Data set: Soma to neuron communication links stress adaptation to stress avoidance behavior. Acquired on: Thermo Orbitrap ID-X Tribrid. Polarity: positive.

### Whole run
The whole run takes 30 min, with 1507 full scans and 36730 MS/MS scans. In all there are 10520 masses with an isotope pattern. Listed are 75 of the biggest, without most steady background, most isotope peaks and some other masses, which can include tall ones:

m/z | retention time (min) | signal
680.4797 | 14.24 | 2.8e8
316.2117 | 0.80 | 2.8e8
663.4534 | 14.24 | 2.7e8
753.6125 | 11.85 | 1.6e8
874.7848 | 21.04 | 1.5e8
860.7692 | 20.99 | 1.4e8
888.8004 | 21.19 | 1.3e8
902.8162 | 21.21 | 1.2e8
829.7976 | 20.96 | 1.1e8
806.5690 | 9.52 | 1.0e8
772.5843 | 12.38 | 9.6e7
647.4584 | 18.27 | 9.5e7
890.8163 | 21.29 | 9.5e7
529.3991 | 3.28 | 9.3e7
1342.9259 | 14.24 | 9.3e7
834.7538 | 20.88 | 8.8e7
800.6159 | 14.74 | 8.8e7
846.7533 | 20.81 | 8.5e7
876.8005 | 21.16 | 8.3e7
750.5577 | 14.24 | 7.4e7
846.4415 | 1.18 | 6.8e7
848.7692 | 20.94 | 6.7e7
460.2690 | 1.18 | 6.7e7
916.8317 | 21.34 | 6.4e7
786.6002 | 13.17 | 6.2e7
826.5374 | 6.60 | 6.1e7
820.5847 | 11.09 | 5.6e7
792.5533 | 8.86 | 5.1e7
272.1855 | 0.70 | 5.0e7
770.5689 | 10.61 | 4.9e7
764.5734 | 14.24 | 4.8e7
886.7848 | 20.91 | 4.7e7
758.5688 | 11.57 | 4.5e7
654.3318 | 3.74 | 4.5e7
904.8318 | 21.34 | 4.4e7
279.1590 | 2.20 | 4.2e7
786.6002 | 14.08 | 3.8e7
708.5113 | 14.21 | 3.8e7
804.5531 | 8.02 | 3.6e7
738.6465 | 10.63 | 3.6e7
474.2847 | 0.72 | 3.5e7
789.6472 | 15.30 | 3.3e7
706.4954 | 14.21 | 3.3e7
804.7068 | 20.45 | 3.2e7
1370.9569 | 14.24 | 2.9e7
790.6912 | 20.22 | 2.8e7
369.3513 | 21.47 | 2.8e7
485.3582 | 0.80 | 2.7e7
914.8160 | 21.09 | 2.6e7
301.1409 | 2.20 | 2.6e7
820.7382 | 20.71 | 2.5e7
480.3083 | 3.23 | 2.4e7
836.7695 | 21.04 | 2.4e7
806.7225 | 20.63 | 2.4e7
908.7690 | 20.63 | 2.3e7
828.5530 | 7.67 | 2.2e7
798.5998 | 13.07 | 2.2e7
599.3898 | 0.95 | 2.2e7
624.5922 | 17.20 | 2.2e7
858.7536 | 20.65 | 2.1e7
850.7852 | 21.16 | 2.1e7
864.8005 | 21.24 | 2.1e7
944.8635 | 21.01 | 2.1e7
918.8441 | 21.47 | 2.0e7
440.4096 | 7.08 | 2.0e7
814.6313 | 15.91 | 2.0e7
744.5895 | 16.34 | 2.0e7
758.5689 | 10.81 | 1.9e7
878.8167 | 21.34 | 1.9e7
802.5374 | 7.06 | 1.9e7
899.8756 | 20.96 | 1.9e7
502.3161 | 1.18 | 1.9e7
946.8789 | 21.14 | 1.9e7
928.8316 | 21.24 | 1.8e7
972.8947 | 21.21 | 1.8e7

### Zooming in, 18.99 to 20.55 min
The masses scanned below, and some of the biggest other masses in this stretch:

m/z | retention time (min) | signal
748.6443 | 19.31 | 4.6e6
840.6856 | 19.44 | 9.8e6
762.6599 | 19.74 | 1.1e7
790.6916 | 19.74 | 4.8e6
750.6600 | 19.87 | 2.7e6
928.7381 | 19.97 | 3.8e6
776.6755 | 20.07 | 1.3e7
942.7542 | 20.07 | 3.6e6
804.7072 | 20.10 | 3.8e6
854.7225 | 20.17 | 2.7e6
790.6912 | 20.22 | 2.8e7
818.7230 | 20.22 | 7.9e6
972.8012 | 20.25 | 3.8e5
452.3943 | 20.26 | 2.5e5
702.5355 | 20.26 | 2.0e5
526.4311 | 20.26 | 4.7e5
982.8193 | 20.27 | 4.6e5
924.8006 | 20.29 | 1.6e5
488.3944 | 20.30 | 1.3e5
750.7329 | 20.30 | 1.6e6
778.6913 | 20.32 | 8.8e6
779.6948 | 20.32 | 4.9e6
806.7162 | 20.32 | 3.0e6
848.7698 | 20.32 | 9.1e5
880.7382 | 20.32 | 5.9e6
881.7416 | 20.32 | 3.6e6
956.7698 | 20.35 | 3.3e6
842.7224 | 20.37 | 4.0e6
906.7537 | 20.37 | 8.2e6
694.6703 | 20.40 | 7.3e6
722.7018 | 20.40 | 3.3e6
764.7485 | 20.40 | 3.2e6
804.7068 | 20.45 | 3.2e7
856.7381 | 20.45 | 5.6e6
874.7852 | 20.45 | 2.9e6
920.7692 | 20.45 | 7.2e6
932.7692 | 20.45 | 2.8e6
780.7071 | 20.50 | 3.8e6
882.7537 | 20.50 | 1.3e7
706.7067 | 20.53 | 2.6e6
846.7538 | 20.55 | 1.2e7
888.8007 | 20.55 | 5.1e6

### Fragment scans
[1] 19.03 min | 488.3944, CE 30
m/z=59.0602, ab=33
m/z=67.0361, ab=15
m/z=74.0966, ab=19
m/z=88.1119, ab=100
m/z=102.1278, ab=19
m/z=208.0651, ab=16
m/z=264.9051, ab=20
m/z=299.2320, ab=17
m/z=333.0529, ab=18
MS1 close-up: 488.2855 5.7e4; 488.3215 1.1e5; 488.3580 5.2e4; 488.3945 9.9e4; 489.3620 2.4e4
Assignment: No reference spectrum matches. No formula scored well. Fragments with one fitting formula: 102.1278 C6H16N+, 88.1119 C5H14N+, 74.0966 C4H12N+, 59.0602 C2H7N2+. The spectrum may be mixed.

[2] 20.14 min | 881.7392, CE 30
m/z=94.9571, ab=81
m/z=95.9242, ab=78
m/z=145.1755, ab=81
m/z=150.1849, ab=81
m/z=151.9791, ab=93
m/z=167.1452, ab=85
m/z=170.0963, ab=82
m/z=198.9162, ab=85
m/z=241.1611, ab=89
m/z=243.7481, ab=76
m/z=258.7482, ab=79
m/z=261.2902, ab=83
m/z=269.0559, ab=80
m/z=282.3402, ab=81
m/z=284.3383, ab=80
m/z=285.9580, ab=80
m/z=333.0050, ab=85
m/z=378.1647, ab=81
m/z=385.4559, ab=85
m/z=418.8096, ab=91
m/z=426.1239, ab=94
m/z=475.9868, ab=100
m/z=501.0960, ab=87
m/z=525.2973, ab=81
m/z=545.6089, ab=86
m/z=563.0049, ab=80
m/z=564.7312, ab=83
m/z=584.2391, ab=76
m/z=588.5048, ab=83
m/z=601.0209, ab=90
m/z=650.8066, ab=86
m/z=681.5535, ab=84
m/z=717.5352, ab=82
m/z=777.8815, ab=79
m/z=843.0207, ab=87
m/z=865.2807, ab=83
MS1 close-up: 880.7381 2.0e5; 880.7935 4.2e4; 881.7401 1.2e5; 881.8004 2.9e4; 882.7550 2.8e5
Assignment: Tentative composition C56H98NO6+. What was isolated is the M+1 isotope of that ion.

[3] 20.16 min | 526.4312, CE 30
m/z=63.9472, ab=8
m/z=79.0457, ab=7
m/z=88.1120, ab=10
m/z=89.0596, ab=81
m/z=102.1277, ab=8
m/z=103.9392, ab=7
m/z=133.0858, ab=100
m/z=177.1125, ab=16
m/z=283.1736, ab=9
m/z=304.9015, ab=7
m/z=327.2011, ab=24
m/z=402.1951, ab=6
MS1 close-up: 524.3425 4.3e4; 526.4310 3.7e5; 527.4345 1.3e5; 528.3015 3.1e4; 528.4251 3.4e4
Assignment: Ion C27H60NO8+, likely [M+NH4]+ of C27H56O8; structure open. Likely class: Organooxygen compounds.
Annotated peaks:
- 327.2011 C14H31O8+ loss of C13H29N
Possible structures for C27H56O8 [M+NH4]+ (probability):
- CCCCCCCCCCCCCOCCOCCOCCOCCOCCOCCOCCO, p=0.19
- CCCCCCCCCCCC(C)OCCOCCOCCOCCOCCOCCOCCO (in silico), p=0.10
- other, p=0.71

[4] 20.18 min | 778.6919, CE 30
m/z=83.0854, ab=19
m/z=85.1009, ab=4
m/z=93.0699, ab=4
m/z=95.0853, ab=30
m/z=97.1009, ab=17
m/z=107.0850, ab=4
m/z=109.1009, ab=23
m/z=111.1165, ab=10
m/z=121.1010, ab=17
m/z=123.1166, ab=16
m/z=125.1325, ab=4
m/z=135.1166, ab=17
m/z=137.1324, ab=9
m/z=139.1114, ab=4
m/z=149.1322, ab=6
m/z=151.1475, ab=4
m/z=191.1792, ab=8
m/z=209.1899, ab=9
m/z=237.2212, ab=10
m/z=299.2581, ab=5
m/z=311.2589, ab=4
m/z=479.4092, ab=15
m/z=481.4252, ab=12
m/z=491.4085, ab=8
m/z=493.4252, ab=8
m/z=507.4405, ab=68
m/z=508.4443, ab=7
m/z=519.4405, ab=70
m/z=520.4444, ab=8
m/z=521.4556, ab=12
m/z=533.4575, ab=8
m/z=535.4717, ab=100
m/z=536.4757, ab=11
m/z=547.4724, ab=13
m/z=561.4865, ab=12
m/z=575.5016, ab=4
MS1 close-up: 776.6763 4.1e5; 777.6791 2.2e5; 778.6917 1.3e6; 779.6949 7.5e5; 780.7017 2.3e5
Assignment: triacylglycerol; TG 45:2; C48H88O6; [M+NH4]+.
Annotated peaks:
- 83.0854 C6H11+
- 93.0699 C7H9+
- 95.0853 C7H11+
- 97.1009 C7H13+
- 107.0850 C8H11+
- 109.1009 C8H13+
- 111.1165 C8H15+
- 121.1010 C9H13+
- 123.1166 C9H15+
- 135.1166 C10H15+
- 137.1324 C10H17+
- 149.1322 C11H17+
- 151.1475 C11H19+
- 191.1792 C14H23+
- 209.1899 C14H25O+
- 237.2212 C16H29O+
- 299.2581 C18H35O3+
- 479.4092 C30H55O4+
- 481.4252 C30H57O4+
- 491.4085 C31H55O4+
- 493.4252 C31H57O4+
- 507.4405 C32H59O4+
- 519.4405 C33H59O4+
- 521.4556 C33H61O4+
- 535.4717 C34H63O4+
- 547.4724 C35H63O4+
- 561.4865 C36H65O4+
- 575.5016 C37H67O4+

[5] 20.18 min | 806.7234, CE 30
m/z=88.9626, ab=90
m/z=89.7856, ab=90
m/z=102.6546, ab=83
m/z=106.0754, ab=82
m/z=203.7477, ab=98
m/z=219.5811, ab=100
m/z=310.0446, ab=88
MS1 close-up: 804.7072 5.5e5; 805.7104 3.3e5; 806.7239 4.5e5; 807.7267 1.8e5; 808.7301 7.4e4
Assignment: Composition C50H96NO6+; not identified further. This scan alone may not settle the call. Some main peaks are unassigned, so the spectrum may be mixed.

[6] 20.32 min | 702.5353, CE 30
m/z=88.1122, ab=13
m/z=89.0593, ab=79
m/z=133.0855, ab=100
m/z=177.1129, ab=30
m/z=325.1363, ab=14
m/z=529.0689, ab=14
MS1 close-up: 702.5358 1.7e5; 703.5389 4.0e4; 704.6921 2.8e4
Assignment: Ion C35H76NO12+, likely [M+NH4]+ of C35H72O12; structure open. Likely class: Organooxygen compounds.
Annotated peaks:
- 89.0593 C4H9O2+
- 133.0855 C6H13O3+
Possible structures for C35H72O12 [M+NH4]+ (probability):
- CCCCCCCCCCCCCOCCOCCOCCOCCOCCOCCOCCOCCOCCOCCOCCO, p=0.46
- CC(C)CCCCCCCCCCOCCOCCOCCOCCOCCOCCOCCOCCOCCOCCOCCO, p=0.04
- other, p=0.50

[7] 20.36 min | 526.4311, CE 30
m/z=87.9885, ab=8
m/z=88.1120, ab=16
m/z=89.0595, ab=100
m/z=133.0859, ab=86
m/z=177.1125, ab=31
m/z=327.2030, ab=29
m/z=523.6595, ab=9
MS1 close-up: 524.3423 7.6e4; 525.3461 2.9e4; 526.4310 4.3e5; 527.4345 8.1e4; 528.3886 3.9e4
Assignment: Ion C27H60NO8+, likely [M+NH4]+ of C27H56O8; structure open. Likely class: Organooxygen compounds.
Possible structures for C27H56O8 [M+NH4]+ (probability):
- CCCCCCCCCCCCCOCCOCCOCCOCCOCCOCCOCCO, p=0.19
- CCCCCCCCCCCC(C)OCCOCCOCCOCCOCCOCCOCCO (in silico), p=0.10
- other, p=0.71

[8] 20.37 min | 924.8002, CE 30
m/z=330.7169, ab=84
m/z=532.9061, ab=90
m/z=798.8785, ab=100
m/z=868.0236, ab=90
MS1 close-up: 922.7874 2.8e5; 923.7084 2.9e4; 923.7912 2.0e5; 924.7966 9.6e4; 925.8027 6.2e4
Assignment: Tentative composition C59H106NO6+. Some main peaks are unassigned, so the spectrum may be mixed.

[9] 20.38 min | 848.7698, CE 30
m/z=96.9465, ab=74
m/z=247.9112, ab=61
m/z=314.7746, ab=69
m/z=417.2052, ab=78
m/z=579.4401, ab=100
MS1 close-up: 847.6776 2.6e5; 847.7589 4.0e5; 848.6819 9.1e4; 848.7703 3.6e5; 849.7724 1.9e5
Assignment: Tentative composition C53H102NO6+. This scan alone may not settle the call.

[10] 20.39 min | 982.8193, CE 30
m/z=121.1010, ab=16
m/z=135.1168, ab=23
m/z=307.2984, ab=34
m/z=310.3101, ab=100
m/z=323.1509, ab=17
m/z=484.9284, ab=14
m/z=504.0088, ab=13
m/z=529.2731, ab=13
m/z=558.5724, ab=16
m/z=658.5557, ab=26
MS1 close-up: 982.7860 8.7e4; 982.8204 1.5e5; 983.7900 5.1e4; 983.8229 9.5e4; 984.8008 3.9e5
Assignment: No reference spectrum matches. No formula scored well. Fragments with one fitting formula: 135.1168 C10H15+, 121.1010 C9H13+.

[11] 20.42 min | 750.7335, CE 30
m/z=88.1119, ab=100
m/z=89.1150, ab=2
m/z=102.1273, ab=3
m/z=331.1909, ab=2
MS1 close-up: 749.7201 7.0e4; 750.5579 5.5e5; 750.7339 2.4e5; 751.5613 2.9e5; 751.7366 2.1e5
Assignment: Tentative composition C48H96NO4+. This scan alone may not settle the call. The spectrum may be mixed.

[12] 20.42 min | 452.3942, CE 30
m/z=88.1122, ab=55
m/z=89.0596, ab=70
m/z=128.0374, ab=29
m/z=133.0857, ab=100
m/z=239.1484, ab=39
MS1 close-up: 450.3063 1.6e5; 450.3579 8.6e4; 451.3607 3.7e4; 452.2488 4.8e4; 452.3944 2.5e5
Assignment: Tentative composition C24H54NO6+.
Annotated peaks:
- 239.1484 C10H23O6+

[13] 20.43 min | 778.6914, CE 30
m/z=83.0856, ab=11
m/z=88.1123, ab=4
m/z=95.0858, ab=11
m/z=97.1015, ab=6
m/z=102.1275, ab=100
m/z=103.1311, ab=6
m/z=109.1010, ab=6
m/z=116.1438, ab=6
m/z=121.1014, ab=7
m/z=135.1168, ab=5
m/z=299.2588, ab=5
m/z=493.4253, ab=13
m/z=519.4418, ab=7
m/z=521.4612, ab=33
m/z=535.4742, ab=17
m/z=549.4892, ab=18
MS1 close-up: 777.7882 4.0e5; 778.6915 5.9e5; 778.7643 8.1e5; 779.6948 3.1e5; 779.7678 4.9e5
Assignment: Composition C48H92NO6+; not identified further. Likely class: Glycerolipids.
Annotated peaks:
- 83.0856 C6H11+
- 95.0858 C7H11+
- 97.1015 C7H13+
- 109.1010 C8H13+
- 121.1014 C9H13+
- 135.1168 C10H15+
- 493.4253 C31H57O4+

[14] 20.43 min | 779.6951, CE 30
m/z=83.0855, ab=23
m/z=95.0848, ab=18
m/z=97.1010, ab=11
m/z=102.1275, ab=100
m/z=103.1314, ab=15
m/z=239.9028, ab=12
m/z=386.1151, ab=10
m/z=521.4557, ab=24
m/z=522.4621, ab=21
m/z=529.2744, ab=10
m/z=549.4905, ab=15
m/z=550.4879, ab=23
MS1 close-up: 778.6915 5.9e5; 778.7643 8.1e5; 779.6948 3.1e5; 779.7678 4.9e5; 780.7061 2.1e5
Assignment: Composition C48H92NO6+; not identified further. Likely class: Glycerolipids. What was isolated is the M+1 isotope of that ion. The spectrum may be mixed.

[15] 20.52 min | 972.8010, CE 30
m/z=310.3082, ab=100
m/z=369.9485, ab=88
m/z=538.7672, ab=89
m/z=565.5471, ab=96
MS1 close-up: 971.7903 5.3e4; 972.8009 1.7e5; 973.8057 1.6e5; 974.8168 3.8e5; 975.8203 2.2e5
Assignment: Tentative composition C63H106NO6+. This scan alone may not settle the call.

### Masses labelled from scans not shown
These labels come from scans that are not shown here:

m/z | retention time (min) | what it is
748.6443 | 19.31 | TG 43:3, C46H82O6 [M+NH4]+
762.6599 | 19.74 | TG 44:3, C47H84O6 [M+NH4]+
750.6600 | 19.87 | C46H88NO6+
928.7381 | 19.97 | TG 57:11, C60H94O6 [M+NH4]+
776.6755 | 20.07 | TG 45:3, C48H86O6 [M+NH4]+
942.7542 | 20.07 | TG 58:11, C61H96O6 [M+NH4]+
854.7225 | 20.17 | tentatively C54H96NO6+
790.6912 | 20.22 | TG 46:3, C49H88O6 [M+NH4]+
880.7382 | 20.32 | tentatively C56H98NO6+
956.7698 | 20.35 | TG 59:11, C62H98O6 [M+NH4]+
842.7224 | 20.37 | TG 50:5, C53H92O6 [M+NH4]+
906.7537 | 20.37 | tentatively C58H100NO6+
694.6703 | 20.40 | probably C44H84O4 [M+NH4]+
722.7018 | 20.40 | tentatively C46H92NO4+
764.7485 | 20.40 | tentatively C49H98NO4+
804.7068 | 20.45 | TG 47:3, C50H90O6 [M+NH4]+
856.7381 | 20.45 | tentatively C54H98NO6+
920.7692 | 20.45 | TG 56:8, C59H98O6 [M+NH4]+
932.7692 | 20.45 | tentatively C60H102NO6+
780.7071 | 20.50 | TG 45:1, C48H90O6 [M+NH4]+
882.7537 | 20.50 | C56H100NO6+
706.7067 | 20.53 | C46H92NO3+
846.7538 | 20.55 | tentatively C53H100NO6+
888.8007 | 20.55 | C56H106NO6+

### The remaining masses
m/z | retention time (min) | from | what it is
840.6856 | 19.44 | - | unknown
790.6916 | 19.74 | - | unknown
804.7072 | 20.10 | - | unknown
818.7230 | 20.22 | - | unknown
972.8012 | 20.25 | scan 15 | tentatively C63H106NO6+
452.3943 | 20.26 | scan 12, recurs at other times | tentatively C24H54NO6+ (perhaps background, or a peak's tail)
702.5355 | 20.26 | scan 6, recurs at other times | probably C35H72O12 [M+NH4]+ (perhaps background, or a peak's tail)
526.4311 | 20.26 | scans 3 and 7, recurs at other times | probably C27H56O8 [M+NH4]+ (perhaps background, or a peak's tail)
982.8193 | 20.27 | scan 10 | unknown
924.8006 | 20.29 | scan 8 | tentatively C59H106NO6+ (the spectrum may be mixed)
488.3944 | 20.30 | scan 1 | unknown
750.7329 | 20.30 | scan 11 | tentatively C48H96NO4+ (the spectrum may be mixed)
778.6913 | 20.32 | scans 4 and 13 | TG 45:2, C48H88O6 [M+NH4]+
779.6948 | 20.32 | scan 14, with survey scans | probably an isotope peak of 778.6913
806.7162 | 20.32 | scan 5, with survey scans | probably an isotope peak of 804.7068, and not the ion that its scan alone suggests
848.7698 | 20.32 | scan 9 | tentatively C53H102NO6+
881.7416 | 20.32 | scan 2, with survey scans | probably an isotope peak of 880.7382
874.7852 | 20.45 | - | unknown